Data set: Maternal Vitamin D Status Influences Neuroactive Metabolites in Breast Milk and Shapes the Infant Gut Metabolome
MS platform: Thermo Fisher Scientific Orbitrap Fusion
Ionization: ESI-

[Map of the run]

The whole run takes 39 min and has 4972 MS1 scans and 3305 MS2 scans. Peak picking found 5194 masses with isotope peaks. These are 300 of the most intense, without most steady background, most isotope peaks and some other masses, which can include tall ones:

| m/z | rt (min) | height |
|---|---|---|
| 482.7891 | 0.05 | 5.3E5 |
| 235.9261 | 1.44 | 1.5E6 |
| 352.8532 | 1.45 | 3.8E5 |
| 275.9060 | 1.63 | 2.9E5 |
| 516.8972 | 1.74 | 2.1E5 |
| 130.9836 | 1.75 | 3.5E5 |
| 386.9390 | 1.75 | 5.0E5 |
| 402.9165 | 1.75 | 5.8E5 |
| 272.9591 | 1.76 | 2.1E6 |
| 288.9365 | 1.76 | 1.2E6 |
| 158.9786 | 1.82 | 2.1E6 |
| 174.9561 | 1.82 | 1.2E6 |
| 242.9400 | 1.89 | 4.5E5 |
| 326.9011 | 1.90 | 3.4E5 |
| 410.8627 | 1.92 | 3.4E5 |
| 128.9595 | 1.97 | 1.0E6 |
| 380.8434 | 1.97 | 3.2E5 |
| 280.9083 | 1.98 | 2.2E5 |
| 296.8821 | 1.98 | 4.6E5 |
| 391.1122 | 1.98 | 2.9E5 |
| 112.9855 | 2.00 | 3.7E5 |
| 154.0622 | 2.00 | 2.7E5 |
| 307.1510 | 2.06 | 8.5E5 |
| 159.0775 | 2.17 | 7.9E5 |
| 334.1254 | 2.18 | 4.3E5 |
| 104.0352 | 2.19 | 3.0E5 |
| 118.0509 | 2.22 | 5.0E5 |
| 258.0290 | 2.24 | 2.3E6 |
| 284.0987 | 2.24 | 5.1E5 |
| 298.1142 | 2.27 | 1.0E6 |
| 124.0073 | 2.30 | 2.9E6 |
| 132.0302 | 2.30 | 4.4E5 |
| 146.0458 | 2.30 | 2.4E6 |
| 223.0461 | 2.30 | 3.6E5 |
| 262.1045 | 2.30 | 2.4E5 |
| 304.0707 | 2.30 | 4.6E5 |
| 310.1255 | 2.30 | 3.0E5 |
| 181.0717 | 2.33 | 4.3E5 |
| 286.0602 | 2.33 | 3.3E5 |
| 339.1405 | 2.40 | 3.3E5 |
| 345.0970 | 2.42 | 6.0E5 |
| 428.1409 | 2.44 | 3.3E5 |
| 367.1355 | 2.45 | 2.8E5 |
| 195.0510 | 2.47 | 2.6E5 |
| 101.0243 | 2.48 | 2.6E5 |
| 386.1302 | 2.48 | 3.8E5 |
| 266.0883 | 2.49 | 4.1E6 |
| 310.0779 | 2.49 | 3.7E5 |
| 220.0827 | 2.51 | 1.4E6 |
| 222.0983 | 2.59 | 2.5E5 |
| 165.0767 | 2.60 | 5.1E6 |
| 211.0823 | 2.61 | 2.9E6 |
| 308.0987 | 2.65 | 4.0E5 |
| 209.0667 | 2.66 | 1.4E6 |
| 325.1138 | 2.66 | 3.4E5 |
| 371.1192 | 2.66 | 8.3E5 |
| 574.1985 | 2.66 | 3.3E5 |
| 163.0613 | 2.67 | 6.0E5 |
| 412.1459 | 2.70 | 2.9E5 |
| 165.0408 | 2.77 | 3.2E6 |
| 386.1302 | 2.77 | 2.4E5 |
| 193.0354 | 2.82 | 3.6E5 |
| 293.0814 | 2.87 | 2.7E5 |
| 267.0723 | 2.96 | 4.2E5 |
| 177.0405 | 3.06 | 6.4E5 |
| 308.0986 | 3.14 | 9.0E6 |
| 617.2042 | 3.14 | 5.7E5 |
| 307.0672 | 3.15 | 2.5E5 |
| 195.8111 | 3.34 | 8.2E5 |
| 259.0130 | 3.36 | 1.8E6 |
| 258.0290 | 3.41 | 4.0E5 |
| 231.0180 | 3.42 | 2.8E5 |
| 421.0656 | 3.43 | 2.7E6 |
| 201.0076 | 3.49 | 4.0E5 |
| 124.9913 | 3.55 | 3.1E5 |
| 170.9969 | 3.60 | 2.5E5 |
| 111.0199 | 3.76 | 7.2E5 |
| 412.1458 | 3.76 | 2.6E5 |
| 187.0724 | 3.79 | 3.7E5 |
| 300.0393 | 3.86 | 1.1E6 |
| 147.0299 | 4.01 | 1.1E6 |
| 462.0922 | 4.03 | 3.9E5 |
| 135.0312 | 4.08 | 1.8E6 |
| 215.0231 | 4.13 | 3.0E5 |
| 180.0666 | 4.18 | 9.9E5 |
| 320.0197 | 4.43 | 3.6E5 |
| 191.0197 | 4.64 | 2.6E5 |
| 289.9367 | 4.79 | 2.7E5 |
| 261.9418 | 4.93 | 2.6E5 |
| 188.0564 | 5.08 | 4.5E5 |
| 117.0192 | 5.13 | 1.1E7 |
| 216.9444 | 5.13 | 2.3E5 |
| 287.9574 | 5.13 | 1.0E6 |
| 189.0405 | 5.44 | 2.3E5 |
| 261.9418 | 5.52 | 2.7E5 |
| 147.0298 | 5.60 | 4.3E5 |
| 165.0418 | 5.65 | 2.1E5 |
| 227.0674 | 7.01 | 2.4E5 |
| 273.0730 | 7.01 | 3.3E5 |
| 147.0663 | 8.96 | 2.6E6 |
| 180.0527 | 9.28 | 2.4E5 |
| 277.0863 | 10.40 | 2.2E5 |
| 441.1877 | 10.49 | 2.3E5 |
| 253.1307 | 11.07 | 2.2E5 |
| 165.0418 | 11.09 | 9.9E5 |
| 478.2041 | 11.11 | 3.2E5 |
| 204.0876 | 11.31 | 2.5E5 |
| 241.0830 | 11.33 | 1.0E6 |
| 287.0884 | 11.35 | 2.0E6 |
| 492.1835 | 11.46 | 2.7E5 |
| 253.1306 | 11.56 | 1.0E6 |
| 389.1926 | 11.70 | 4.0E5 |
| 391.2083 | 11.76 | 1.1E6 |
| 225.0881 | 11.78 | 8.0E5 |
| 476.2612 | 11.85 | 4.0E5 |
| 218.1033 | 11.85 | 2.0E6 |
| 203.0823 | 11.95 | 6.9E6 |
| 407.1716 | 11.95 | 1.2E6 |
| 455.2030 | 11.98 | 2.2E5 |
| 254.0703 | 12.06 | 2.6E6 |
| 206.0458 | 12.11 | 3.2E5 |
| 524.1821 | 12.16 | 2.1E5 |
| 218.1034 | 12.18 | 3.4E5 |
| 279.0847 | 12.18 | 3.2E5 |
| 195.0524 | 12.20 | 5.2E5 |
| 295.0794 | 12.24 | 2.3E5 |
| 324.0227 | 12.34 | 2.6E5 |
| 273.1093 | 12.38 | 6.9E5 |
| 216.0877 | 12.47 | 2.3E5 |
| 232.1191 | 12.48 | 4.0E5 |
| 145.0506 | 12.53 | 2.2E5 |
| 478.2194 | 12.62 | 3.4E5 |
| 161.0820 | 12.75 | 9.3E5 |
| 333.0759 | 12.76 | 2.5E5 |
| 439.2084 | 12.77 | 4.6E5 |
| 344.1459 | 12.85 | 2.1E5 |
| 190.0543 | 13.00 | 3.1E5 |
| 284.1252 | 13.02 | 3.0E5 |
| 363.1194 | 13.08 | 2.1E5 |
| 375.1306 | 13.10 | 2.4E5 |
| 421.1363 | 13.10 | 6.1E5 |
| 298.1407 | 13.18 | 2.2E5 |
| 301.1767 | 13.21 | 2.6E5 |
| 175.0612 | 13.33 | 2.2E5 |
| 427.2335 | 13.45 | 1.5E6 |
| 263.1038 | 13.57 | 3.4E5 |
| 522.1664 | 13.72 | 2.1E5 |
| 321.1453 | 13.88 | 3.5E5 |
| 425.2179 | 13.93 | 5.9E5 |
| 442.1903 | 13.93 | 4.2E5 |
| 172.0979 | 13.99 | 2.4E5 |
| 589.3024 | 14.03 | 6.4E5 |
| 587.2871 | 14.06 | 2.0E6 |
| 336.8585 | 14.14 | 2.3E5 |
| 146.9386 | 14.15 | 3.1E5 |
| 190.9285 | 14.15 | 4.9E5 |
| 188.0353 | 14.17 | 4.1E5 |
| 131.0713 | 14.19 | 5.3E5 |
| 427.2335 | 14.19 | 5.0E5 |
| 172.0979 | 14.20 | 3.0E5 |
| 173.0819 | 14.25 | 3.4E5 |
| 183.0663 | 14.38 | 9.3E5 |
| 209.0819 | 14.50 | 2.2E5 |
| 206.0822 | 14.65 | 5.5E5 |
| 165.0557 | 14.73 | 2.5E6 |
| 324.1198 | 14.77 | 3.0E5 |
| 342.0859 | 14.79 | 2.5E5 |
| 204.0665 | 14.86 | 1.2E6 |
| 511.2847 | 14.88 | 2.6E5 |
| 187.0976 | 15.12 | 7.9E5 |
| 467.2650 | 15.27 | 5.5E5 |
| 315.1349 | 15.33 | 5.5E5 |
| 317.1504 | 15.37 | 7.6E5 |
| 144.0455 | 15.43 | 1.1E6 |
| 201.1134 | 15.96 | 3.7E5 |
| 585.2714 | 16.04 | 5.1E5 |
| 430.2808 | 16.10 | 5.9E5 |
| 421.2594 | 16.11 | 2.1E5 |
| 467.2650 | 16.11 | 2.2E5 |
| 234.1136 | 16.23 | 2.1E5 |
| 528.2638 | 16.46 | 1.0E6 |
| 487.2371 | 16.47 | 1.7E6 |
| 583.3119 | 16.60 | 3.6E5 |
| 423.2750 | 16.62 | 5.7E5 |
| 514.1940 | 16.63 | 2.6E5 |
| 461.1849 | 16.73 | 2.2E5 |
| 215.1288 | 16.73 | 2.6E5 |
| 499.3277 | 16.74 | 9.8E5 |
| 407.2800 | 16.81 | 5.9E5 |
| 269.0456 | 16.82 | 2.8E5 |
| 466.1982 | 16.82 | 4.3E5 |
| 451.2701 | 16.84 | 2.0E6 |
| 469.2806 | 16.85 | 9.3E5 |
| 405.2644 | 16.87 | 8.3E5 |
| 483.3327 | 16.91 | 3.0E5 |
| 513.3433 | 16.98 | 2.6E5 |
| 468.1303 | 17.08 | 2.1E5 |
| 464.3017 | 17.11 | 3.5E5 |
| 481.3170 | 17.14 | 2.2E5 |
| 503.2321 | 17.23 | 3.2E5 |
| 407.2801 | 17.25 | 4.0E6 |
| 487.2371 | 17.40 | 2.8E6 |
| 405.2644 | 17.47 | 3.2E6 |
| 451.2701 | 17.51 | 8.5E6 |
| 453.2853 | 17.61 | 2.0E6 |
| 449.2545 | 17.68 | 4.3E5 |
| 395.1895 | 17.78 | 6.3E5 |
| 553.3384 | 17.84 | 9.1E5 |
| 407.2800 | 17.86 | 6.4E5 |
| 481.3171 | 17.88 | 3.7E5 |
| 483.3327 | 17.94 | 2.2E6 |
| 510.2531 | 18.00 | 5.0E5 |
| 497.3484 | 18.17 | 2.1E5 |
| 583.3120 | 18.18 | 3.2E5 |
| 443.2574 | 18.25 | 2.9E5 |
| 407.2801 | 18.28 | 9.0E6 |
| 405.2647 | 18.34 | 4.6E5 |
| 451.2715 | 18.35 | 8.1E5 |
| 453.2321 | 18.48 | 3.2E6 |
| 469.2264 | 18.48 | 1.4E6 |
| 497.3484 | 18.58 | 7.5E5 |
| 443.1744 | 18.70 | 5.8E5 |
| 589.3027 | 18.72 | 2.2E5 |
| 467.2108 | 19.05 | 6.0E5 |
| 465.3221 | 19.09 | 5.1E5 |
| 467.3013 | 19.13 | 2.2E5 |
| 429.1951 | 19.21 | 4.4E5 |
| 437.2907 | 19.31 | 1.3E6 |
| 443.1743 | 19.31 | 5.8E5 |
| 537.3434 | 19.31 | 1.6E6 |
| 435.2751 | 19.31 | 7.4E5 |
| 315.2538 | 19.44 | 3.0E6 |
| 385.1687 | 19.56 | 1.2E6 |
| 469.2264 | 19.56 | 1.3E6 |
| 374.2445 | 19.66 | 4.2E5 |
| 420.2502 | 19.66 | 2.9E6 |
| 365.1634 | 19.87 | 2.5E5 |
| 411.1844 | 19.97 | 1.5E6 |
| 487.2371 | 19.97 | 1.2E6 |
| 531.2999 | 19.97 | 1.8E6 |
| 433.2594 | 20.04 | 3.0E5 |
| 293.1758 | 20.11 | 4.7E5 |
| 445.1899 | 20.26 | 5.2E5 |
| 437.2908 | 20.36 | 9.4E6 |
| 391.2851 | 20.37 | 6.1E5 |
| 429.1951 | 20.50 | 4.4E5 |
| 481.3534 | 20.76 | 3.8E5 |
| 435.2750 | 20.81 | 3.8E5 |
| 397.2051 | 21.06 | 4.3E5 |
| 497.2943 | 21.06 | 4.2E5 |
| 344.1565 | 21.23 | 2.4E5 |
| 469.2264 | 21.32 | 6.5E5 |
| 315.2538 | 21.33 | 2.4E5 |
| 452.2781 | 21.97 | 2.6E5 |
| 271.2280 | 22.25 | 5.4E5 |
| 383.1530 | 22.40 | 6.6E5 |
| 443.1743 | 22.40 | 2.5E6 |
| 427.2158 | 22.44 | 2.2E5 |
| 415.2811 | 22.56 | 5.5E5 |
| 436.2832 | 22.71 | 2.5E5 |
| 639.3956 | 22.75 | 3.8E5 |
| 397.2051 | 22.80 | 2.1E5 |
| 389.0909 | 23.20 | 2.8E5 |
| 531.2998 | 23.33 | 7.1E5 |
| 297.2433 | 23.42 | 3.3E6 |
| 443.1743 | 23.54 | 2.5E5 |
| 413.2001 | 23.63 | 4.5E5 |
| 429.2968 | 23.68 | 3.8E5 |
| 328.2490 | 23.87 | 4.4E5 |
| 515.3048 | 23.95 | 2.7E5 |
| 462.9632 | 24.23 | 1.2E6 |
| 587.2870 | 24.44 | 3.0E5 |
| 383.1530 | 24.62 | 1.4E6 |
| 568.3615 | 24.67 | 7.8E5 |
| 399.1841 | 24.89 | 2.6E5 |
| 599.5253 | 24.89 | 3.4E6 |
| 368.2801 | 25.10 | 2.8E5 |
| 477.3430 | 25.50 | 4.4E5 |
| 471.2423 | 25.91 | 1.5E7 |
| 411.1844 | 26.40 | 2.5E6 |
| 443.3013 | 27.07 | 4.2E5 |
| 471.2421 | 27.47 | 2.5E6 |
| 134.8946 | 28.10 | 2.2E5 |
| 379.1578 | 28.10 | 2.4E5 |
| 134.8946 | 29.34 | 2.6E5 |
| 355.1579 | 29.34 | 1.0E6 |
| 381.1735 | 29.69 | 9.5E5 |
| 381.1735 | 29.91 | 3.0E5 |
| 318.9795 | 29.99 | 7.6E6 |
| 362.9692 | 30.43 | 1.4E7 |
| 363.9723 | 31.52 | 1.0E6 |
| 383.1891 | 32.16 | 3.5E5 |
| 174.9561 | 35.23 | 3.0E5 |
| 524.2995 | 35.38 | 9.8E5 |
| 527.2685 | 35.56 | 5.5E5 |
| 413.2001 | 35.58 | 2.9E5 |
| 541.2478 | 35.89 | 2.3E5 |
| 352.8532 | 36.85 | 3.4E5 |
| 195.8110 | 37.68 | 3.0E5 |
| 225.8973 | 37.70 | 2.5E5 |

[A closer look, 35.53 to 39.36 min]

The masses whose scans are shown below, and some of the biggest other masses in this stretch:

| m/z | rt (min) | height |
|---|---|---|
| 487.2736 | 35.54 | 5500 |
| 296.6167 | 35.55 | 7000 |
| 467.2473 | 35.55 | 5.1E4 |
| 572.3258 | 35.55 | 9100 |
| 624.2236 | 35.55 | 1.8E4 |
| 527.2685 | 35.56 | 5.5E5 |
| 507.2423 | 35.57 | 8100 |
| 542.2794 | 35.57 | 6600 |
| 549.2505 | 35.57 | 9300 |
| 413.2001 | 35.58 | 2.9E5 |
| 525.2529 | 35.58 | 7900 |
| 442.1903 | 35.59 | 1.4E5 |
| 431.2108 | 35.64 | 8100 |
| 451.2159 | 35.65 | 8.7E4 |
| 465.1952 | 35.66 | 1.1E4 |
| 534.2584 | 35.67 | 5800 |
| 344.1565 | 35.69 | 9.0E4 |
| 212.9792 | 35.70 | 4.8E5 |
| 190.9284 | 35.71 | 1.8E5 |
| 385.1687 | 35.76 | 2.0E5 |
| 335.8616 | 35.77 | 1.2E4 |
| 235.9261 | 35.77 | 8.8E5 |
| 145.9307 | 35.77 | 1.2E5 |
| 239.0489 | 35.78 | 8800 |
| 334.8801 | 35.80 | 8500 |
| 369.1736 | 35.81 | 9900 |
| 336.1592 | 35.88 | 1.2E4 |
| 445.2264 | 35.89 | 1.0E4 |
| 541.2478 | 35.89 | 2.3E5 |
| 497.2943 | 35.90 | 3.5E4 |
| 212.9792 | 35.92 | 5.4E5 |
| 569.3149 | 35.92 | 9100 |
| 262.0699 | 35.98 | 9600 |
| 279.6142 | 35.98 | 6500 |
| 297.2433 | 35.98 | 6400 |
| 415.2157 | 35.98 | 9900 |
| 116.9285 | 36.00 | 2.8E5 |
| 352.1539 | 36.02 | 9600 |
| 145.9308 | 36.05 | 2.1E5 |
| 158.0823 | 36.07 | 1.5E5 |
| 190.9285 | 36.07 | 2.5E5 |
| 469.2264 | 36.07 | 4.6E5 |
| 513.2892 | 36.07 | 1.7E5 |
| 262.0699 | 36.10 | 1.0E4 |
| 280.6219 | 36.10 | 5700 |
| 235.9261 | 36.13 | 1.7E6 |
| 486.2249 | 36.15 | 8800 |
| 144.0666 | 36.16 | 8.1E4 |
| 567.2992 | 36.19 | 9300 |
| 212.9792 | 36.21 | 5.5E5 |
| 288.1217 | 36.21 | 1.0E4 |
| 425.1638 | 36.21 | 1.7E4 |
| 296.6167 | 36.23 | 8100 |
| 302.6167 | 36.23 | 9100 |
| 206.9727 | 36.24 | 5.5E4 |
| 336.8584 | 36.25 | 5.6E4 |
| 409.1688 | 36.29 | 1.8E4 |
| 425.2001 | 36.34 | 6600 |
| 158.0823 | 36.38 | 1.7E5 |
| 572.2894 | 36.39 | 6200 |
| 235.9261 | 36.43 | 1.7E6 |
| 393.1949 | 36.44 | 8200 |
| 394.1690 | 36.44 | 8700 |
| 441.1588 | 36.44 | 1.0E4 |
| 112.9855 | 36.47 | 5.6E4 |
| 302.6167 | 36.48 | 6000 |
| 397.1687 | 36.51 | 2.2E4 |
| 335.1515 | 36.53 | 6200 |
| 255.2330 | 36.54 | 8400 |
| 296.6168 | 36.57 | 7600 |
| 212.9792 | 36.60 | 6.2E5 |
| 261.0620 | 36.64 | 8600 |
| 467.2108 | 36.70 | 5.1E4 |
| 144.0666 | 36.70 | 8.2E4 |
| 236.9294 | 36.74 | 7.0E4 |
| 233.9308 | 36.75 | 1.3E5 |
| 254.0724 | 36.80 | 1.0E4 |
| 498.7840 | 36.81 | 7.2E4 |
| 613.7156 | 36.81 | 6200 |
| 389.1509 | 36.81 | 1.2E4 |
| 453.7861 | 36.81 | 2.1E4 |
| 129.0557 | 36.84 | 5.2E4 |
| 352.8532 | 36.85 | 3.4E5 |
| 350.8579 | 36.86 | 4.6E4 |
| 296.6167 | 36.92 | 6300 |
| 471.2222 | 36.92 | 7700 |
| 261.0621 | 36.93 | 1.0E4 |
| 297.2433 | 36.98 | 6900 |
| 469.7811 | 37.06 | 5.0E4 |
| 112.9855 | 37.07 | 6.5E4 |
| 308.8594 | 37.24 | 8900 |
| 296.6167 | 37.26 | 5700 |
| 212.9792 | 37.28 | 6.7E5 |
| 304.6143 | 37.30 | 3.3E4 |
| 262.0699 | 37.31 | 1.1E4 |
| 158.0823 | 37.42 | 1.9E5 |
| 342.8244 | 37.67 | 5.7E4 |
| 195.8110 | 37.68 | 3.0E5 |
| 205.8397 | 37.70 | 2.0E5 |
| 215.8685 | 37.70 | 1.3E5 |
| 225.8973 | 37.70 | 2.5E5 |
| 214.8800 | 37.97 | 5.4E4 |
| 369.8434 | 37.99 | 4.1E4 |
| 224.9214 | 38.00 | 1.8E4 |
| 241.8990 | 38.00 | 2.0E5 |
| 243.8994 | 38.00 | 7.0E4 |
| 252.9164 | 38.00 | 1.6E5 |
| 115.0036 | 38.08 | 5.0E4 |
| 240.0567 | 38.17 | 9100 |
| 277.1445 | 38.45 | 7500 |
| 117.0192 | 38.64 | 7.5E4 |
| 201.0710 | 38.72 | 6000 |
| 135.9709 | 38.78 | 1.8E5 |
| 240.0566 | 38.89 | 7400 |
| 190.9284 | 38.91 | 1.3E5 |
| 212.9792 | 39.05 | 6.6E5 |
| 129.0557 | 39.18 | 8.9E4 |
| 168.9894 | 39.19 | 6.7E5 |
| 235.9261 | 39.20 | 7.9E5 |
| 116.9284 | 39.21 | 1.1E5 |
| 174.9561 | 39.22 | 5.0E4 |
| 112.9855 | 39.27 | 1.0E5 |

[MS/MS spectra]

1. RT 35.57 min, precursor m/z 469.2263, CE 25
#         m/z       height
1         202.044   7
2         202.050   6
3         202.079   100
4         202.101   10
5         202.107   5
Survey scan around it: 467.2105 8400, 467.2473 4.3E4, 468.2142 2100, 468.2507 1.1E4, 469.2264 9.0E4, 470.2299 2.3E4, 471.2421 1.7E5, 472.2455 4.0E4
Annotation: Reads as magnesium adduct ion (MgC18H36N3O8Na-).

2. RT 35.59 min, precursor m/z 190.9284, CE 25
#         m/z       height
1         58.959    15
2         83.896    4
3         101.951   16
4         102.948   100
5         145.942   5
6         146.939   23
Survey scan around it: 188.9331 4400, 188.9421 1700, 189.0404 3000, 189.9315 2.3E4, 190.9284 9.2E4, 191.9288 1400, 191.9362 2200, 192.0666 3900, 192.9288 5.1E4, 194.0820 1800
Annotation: Likely inorganic or metal-containing ion.

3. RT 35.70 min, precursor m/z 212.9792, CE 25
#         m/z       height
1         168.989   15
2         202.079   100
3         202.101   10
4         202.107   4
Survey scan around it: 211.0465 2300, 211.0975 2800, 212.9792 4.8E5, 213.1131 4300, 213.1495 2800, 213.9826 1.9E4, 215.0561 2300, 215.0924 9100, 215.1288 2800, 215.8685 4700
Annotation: Composition C4F7O2-; not identified further. Some main peaks are unassigned, so the spectrum may be mixed.

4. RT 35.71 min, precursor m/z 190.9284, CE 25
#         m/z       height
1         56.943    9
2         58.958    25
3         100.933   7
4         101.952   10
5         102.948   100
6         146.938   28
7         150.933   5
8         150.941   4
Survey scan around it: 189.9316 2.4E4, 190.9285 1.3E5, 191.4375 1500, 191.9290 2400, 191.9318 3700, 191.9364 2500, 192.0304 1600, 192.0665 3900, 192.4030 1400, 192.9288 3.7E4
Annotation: Likely inorganic or metal-containing ion.

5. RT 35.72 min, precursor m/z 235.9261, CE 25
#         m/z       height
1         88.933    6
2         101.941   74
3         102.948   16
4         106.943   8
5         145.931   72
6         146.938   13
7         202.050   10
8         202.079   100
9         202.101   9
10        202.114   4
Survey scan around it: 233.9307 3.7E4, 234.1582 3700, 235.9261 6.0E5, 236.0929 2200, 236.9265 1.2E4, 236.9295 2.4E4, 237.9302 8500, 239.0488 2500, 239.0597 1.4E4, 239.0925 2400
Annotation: Likely inorganic or metal-containing ion.

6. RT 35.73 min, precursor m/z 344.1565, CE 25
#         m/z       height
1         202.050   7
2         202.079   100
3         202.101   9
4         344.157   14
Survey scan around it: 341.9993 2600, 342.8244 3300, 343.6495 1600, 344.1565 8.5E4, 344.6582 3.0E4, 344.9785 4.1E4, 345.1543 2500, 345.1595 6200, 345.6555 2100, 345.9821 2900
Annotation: Ranked ion formulas (unconfirmed): C15H27N3O2PS-, score 0.10. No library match.

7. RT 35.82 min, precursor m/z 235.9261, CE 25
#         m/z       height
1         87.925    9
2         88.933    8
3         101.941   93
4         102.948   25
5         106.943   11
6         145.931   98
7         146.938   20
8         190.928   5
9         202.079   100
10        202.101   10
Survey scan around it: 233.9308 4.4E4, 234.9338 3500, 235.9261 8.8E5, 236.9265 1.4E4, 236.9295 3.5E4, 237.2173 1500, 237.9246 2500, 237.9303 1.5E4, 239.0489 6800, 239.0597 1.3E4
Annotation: Likely inorganic or metal-containing ion.

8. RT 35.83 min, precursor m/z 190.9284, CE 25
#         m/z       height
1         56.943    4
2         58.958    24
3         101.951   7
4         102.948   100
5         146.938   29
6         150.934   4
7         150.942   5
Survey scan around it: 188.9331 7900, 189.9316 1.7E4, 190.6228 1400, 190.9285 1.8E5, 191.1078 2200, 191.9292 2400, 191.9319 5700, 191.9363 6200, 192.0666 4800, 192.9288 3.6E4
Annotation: Likely inorganic or metal-containing ion.

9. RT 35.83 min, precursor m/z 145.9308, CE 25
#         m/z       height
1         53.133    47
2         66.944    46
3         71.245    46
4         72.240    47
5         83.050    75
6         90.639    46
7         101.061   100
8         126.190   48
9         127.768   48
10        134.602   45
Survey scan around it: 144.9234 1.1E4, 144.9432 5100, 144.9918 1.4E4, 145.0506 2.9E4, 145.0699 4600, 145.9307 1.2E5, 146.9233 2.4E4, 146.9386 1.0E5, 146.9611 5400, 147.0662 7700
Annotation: Likely inorganic or metal-containing ion. This scan alone may not settle the call.

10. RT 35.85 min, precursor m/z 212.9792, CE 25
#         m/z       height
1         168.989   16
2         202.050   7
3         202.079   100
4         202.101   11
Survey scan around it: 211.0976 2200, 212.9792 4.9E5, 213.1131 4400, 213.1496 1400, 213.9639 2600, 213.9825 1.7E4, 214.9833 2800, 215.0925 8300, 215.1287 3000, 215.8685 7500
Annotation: Composition C4F7O2-; not identified further. Some main peaks are unassigned, so the spectrum may be mixed.

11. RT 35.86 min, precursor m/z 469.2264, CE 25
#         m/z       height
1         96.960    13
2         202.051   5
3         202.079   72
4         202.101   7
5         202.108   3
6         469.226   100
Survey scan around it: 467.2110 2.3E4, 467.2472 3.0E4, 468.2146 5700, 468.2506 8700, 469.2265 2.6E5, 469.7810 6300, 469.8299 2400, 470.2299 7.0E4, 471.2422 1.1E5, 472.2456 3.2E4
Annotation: Reads as magnesium adduct ion (MgC18H36N3O8Na-).

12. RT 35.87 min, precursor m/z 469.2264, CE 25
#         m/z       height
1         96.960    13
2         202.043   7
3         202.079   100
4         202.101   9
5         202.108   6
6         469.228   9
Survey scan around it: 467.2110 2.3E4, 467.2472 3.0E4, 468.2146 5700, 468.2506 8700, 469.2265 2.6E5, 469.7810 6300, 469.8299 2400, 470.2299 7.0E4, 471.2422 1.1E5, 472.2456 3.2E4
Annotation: Reads as magnesium adduct ion (MgC18H36N3O8Na-).

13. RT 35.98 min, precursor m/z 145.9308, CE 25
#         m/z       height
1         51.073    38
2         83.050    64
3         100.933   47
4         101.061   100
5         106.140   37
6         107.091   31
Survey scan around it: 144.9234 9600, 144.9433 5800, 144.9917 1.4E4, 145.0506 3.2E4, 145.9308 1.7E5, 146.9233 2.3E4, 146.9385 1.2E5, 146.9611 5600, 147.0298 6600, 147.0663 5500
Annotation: Likely inorganic or metal-containing ion. This scan alone may not settle the call.

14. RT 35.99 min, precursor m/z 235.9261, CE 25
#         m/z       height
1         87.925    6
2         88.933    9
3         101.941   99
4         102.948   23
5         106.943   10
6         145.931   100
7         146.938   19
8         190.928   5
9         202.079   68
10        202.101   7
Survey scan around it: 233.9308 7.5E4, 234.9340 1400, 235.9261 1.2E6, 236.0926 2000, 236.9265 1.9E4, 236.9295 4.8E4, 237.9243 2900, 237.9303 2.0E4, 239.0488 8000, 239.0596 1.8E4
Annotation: Likely inorganic or metal-containing ion.

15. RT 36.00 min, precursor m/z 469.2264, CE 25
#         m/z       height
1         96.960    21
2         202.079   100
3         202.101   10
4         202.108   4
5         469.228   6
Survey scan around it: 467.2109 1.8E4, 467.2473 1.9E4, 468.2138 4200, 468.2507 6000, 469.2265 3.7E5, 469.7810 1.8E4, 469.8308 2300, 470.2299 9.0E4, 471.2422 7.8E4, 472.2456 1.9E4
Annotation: Reads as magnesium adduct ion (MgC18H36N3O8Na-).

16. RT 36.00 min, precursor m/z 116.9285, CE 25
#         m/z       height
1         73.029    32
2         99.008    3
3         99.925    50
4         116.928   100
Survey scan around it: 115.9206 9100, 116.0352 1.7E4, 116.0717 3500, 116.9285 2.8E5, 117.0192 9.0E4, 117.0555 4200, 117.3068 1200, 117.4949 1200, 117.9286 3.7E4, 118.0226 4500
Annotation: Formula: undetermined. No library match.

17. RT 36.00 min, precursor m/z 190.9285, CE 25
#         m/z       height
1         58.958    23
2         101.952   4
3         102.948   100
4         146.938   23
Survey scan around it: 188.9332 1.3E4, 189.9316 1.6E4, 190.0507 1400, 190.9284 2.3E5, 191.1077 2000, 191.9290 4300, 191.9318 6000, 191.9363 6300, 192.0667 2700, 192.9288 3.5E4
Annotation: Likely inorganic or metal-containing ion.

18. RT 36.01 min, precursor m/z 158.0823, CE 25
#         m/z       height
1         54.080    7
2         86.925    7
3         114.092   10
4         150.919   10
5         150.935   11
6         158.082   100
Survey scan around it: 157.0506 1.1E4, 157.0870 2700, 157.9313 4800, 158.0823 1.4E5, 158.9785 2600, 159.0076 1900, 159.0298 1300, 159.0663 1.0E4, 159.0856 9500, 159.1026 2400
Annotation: Tentative composition C7H12NO3-.

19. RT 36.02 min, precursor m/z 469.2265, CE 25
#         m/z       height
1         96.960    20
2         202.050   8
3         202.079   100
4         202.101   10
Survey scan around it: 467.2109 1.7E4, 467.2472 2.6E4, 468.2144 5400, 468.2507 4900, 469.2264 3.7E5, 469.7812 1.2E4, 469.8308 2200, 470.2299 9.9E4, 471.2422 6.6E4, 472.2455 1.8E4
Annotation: Reads as magnesium adduct ion (MgC18H36N3O8Na-).

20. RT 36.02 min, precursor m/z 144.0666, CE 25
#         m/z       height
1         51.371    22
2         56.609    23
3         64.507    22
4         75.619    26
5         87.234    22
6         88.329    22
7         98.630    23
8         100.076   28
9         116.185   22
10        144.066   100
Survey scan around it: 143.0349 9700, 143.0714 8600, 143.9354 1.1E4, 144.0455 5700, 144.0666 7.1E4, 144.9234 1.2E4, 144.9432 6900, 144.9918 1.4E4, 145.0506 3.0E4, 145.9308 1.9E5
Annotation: Composition C6H10NO3-; not identified further. This scan alone may not settle the call. Some main peaks are unassigned, so the spectrum may be mixed.

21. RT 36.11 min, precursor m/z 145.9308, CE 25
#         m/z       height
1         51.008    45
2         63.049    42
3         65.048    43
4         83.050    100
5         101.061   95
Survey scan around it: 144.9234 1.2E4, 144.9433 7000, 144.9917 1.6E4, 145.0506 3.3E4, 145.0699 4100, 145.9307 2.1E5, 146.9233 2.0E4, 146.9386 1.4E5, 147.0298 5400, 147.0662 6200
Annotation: Likely inorganic or metal-containing ion. This scan alone may not settle the call.

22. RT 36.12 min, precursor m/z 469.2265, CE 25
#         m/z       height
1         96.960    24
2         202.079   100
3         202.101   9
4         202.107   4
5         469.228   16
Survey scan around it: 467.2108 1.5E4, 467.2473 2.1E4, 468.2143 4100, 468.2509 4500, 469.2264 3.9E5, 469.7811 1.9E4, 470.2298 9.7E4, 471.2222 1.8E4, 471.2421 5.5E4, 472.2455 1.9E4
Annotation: Reads as magnesium adduct ion (MgC18H36N3O8Na-).

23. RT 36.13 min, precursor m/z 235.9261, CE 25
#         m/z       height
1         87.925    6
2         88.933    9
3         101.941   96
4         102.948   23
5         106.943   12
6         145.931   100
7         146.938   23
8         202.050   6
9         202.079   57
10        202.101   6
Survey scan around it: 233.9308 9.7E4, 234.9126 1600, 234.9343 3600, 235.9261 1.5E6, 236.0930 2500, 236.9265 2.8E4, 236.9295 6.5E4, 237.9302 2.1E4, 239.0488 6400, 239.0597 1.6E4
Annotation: Likely inorganic or metal-containing ion.

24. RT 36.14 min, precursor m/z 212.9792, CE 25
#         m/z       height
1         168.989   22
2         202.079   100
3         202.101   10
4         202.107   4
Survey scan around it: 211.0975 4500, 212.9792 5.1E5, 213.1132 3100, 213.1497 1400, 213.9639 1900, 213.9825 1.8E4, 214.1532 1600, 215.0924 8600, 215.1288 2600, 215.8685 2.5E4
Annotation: Composition C4F7O2-; not identified further. Some main peaks are unassigned, so the spectrum may be mixed.

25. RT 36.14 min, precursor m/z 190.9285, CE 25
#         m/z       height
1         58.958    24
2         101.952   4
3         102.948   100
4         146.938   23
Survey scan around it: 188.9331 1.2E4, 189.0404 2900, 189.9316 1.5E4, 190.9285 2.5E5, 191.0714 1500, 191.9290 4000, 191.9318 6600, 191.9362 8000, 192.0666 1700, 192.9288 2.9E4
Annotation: Likely inorganic or metal-containing ion.

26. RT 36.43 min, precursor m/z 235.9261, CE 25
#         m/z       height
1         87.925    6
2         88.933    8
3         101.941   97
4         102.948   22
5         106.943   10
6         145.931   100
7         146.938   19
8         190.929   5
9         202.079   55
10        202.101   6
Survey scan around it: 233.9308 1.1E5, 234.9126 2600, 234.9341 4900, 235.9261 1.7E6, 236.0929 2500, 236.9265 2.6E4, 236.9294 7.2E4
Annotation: Likely inorganic or metal-containing ion.

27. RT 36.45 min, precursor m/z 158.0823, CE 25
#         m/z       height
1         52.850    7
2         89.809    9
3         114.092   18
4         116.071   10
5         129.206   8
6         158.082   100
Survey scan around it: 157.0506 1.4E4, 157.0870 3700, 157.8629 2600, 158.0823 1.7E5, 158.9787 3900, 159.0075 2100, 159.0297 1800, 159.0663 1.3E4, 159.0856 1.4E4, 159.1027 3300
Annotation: Composition C7H12NO3-; not identified further. This scan alone may not settle the call.
Assigned peaks:
- 114.092 C6H12NO- (loss of CO2)
- 116.071 C5H10NO2- (loss of C2H2O)
- 158.082 C7H12NO3- (precursor)

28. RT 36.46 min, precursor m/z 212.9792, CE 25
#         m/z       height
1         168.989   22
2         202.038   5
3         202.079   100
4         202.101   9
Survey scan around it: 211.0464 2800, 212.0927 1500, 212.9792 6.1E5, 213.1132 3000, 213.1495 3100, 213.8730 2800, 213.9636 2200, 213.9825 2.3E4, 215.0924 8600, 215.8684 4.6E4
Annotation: Composition C4F7O2-; not identified further. Some main peaks are unassigned, so the spectrum may be mixed.

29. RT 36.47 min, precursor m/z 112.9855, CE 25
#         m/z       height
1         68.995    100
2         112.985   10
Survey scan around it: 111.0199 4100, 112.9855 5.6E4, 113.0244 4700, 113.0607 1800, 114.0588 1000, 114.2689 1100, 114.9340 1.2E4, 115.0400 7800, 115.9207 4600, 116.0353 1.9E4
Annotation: [M-H]- of C2HF3O2; best candidate, uncertain: Trifluoroacetic acid, O=C(O)C(F)(F)F.
Assigned peaks:
- 68.995 CF3- (loss of CO2)
- 112.985 C2F3O2- (precursor)
Possible structures for C2HF3O2 [M-H]- (probability):
- Trifluoroacetic acid, O=C(O)C(F)(F)F: 0.60
- 2,2-difluoro-2-hydroxyacetyl fluoride, O=C(F)C(O)(F)F: 0.07
- 3,3,4-trifluorodioxetane, FC1OOC1(F)F: 0.04
- none of these: 0.29

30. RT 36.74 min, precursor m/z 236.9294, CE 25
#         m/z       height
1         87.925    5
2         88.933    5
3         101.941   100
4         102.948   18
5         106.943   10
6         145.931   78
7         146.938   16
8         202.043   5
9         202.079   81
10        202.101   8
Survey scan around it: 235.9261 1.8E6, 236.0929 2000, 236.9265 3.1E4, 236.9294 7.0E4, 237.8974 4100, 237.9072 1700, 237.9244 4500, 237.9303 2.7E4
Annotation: Likely inorganic or metal-containing ion.

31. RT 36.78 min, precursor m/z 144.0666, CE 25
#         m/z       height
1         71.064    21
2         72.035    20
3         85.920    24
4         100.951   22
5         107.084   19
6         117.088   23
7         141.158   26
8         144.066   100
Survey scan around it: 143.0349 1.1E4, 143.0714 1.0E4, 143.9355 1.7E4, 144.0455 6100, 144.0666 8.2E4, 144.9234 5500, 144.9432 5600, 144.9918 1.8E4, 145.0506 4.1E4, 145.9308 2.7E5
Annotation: Tentative composition C6H10NO3-.

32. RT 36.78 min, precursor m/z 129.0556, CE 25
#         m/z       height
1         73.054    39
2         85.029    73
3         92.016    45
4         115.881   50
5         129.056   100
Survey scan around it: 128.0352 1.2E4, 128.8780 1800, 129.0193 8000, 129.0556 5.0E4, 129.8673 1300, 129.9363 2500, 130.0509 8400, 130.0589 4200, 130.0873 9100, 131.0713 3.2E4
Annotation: C6H9O3-; most likely C6H10O3 as [M-H]-. No structure assigned.

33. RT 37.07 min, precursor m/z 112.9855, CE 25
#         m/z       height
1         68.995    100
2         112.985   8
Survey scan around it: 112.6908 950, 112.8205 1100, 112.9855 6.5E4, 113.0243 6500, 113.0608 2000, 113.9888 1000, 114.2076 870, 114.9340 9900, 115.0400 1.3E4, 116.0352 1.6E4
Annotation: [M-H]- of C2HF3O2; best candidate, uncertain: Trifluoroacetic acid, O=C(O)C(F)(F)F. Likely class: Carboxylic acids and derivatives. This scan alone may not settle the call.
Assigned peaks:
- 68.995 CF3- (loss of CO2)
- 112.985 C2F3O2- (precursor)
Possible structures for C2HF3O2 [M-H]- (probability):
- Trifluoroacetic acid, O=C(O)C(F)(F)F: 0.63
- 2,2-difluoro-2-hydroxyacetyl fluoride, O=C(F)C(O)(F)F: 0.04
- none of these: 0.33

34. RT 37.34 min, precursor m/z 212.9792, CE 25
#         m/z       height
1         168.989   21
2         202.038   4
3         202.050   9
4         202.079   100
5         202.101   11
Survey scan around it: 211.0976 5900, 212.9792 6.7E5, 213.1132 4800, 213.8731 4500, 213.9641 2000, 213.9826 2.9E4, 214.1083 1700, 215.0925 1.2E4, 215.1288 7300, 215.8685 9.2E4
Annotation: Composition C4F7O2-; not identified further. Some main peaks are unassigned, so the spectrum may be mixed.

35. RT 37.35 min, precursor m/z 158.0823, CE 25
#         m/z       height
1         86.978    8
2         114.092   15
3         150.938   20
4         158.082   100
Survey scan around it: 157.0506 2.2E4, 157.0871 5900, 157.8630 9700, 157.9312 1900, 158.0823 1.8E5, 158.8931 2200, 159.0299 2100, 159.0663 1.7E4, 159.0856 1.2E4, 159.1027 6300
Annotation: C7H12NO3-; most likely C7H13NO3 as [M-H]-. No structure assigned.

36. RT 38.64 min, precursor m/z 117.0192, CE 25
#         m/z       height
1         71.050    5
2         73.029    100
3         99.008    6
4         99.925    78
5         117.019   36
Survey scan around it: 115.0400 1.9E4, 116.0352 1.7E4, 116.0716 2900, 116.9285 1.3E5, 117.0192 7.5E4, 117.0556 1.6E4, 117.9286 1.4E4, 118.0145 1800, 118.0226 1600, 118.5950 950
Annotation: C4H5O4-; most likely C4H6O4 as [M-H]-. No structure assigned.
Assigned peaks:
- 73.029 C3H5O2- (loss of CO2)
- 99.008 C4H3O3- (loss of H2O)
- 117.019 C4H5O4- (precursor)
Possible structures for C4H6O4 [M-H]- (probability):
- Succinic acid, O=C(O)CCC(=O)O: 0.38
- none of these: 0.62

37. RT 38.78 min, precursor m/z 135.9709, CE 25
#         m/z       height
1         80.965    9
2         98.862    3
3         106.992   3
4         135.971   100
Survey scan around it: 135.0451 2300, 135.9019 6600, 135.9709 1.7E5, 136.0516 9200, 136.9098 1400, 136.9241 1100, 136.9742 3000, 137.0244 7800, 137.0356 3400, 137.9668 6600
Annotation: Tentative composition C2H2NO4S-.
Assigned peaks:
- 80.965 HO3S- (loss of C2HNO)
- 135.971 C2H2NO4S- (precursor)

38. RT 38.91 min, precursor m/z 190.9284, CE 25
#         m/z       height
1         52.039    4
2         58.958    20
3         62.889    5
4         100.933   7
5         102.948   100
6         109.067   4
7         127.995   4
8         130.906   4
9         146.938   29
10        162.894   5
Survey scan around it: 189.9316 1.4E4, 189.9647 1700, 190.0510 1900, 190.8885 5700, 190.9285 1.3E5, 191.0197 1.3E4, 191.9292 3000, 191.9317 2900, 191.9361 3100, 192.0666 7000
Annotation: Likely inorganic or metal-containing ion.

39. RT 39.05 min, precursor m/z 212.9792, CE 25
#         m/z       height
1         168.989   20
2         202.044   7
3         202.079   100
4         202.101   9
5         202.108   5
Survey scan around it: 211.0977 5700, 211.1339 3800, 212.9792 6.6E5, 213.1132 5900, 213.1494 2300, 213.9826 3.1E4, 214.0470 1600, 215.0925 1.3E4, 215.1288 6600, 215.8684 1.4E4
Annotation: Composition C4F7O2-; not identified further. Some main peaks are unassigned, so the spectrum may be mixed.

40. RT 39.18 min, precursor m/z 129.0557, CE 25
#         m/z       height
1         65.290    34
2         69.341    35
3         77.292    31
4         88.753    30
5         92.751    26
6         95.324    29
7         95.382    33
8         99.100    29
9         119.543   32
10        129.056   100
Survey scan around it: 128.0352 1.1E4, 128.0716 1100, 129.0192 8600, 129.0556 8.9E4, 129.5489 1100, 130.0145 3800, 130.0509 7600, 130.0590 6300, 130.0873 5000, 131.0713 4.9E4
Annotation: Composition C6H9O3-; not identified further. This scan alone may not settle the call. Some main peaks are unassigned, so the spectrum may be mixed.

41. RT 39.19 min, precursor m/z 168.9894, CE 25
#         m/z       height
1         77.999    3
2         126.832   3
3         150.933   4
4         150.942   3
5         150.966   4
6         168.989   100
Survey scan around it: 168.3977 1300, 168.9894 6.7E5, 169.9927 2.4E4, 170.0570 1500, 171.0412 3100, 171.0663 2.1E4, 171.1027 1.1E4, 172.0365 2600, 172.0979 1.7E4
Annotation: Likely inorganic or metal-containing ion.

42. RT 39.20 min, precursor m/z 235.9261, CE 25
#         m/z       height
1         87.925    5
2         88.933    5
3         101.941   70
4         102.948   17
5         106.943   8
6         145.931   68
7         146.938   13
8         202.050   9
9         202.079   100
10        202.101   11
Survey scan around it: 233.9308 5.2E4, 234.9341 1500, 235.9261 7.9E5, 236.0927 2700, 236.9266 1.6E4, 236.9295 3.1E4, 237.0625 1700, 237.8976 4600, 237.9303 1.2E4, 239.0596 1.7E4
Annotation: Likely inorganic or metal-containing ion.

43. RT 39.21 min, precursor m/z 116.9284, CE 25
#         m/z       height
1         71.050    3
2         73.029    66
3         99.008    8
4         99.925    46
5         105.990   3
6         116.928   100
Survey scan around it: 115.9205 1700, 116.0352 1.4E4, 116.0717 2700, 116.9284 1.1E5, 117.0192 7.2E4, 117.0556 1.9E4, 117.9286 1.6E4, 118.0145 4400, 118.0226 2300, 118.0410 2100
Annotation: Formula: undetermined. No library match.

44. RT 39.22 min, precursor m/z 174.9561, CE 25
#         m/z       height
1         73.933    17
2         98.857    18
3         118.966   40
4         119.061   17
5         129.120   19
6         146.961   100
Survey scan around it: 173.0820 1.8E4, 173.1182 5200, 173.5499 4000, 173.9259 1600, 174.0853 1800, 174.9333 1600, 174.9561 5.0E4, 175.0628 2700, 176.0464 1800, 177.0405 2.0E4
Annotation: Likely inorganic or metal-containing ion.

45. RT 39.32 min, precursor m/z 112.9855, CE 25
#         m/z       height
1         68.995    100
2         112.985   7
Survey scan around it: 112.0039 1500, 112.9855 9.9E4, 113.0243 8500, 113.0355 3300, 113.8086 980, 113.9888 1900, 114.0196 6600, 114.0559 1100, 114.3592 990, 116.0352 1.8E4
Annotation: [M-H]- of C2HF3O2; best candidate, uncertain: Trifluoroacetic acid, O=C(O)C(F)(F)F.
Assigned peaks:
- 68.995 CF3- (loss of CO2)
- 112.985 C2F3O2- (precursor)
Possible structures for C2HF3O2 [M-H]- (probability):
- Trifluoroacetic acid, O=C(O)C(F)(F)F: 0.66
- 2,2-difluoro-2-hydroxyacetyl fluoride, O=C(F)C(O)(F)F: 0.06
- difluoromethyl carbonofluoridate, O=C(F)OC(F)F: 0.03
- none of these: 0.25

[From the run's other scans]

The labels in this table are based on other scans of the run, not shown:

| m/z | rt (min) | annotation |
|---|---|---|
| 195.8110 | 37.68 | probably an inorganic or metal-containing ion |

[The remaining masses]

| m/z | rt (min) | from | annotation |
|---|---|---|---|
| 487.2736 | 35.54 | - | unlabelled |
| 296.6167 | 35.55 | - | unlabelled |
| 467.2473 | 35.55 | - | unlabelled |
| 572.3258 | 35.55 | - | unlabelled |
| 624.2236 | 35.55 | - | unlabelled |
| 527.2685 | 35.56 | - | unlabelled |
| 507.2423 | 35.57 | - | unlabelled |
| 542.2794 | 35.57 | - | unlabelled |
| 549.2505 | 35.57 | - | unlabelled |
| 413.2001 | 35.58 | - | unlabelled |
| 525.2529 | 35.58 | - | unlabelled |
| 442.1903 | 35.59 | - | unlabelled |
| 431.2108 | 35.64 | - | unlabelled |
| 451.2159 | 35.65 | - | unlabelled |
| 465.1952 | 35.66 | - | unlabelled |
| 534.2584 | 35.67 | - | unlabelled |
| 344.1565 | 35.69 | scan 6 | unlabelled |
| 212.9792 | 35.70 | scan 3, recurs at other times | probably C4F7O2- (the spectrum may be mixed) (perhaps background, or a peak's tail) |
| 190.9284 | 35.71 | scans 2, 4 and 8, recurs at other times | probably an inorganic or metal-containing ion (perhaps background, or a peak's tail) |
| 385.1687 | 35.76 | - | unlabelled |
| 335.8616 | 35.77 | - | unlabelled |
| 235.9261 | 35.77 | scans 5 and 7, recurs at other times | probably an inorganic or metal-containing ion (perhaps background, or a peak's tail) |
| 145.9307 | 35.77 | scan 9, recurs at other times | probably an inorganic or metal-containing ion (perhaps background, or a peak's tail) |
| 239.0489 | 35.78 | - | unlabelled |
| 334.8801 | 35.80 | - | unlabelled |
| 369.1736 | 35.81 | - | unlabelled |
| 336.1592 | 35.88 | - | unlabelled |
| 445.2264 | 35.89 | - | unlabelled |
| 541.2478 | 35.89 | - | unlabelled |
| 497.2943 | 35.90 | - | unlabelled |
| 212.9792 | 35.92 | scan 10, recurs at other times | probably C4F7O2- (the spectrum may be mixed) (perhaps background, or a peak's tail) |
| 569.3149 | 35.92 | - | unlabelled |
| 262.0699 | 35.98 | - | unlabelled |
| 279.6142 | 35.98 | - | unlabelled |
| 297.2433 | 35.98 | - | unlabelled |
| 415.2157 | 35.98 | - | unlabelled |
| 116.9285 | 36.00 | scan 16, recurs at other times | unlabelled (perhaps background, or a peak's tail) |
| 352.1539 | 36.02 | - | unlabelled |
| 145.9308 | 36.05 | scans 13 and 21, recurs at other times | probably an inorganic or metal-containing ion (perhaps background, or a peak's tail) |
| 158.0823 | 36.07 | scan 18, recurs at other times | tentatively C7H12NO3- (perhaps background, or a peak's tail) |
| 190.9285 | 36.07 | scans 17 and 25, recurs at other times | probably an inorganic or metal-containing ion (perhaps background, or a peak's tail) |
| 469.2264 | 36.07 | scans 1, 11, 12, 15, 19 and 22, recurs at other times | probably a magnesium adduct ion (perhaps background, or a peak's tail) |
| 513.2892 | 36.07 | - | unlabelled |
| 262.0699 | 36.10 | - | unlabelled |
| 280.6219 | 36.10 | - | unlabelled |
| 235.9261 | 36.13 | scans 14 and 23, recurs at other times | probably an inorganic or metal-containing ion (perhaps background, or a peak's tail) |
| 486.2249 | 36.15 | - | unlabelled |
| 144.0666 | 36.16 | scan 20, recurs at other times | probably C6H10NO3- (the spectrum may be mixed) (perhaps background, or a peak's tail) |
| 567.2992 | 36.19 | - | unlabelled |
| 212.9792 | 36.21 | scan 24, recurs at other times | probably C4F7O2- (the spectrum may be mixed) (perhaps background, or a peak's tail) |
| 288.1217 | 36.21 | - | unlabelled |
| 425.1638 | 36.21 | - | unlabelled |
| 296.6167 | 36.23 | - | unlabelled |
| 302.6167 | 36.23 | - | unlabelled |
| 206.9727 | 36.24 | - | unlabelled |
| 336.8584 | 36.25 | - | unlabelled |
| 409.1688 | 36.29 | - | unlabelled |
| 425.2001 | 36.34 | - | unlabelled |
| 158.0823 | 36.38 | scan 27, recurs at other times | probably C7H12NO3- (perhaps background, or a peak's tail) |
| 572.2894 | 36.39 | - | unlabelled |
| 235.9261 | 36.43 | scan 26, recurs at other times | probably an inorganic or metal-containing ion (perhaps background, or a peak's tail) |
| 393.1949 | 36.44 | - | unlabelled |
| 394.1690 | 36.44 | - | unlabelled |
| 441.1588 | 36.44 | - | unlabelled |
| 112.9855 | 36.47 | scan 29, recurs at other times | tentatively Trifluoroacetic acid, C2HF3O2 [M-H]-, usually a lab contaminant (perhaps background, or a peak's tail) |
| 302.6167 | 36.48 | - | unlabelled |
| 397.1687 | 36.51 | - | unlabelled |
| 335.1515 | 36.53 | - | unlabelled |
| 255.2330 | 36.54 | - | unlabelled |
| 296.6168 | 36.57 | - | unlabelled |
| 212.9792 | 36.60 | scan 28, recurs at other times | probably C4F7O2- (the spectrum may be mixed) (perhaps background, or a peak's tail) |
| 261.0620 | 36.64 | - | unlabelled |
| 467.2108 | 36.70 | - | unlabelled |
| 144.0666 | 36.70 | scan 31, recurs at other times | tentatively C6H10NO3- (perhaps background, or a peak's tail) |
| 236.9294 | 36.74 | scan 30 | probably an inorganic or metal-containing ion |
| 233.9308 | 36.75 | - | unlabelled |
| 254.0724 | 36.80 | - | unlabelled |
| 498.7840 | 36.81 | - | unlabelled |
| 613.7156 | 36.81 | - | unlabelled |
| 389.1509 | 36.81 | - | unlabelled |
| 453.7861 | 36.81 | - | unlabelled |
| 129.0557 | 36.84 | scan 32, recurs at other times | probably C6H10O3 [M-H]- (perhaps background, or a peak's tail) |
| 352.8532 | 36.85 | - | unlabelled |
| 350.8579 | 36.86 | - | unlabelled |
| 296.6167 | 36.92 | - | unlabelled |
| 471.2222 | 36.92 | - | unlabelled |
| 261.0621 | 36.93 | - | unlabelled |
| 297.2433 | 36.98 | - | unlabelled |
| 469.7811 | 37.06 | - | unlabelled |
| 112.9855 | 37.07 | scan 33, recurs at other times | tentatively Trifluoroacetic acid, C2HF3O2 [M-H]-, usually a lab contaminant (perhaps background, or a peak's tail) |
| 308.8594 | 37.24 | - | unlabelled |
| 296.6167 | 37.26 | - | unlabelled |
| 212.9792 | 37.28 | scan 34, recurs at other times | probably C4F7O2- (the spectrum may be mixed) (perhaps background, or a peak's tail) |
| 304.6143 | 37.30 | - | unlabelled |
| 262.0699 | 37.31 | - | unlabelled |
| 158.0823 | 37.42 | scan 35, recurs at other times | probably C7H13NO3 [M-H]- (perhaps background, or a peak's tail) |
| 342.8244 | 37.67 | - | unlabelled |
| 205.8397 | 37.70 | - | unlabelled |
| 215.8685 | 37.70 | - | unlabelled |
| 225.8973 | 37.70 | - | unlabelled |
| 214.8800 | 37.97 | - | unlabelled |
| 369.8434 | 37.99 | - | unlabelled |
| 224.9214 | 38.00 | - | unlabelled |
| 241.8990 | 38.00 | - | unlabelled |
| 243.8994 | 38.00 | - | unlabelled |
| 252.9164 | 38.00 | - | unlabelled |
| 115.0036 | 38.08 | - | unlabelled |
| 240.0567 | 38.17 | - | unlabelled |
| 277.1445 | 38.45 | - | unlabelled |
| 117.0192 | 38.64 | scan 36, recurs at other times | probably C4H6O4 [M-H]- (perhaps background, or a peak's tail) |
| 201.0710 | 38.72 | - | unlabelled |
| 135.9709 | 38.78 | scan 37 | tentatively C2H2NO4S- |
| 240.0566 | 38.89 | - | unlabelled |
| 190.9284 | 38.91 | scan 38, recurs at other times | probably an inorganic or metal-containing ion (perhaps background, or a peak's tail) |
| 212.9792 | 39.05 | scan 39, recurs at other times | probably C4F7O2- (the spectrum may be mixed) (perhaps background, or a peak's tail) |
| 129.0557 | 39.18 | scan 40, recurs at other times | probably C6H9O3- (the spectrum may be mixed) (perhaps background, or a peak's tail) |
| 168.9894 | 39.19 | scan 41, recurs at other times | probably an inorganic or metal-containing ion (perhaps background, or a peak's tail) |
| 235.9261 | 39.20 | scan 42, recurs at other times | probably an inorganic or metal-containing ion (perhaps background, or a peak's tail) |
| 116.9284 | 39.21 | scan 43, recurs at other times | unlabelled (perhaps background, or a peak's tail) |
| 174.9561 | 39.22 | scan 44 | probably an inorganic or metal-containing ion |
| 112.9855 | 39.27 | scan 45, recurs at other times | tentatively Trifluoroacetic acid, C2HF3O2 [M-H]-, usually a lab contaminant (perhaps background, or a peak's tail) |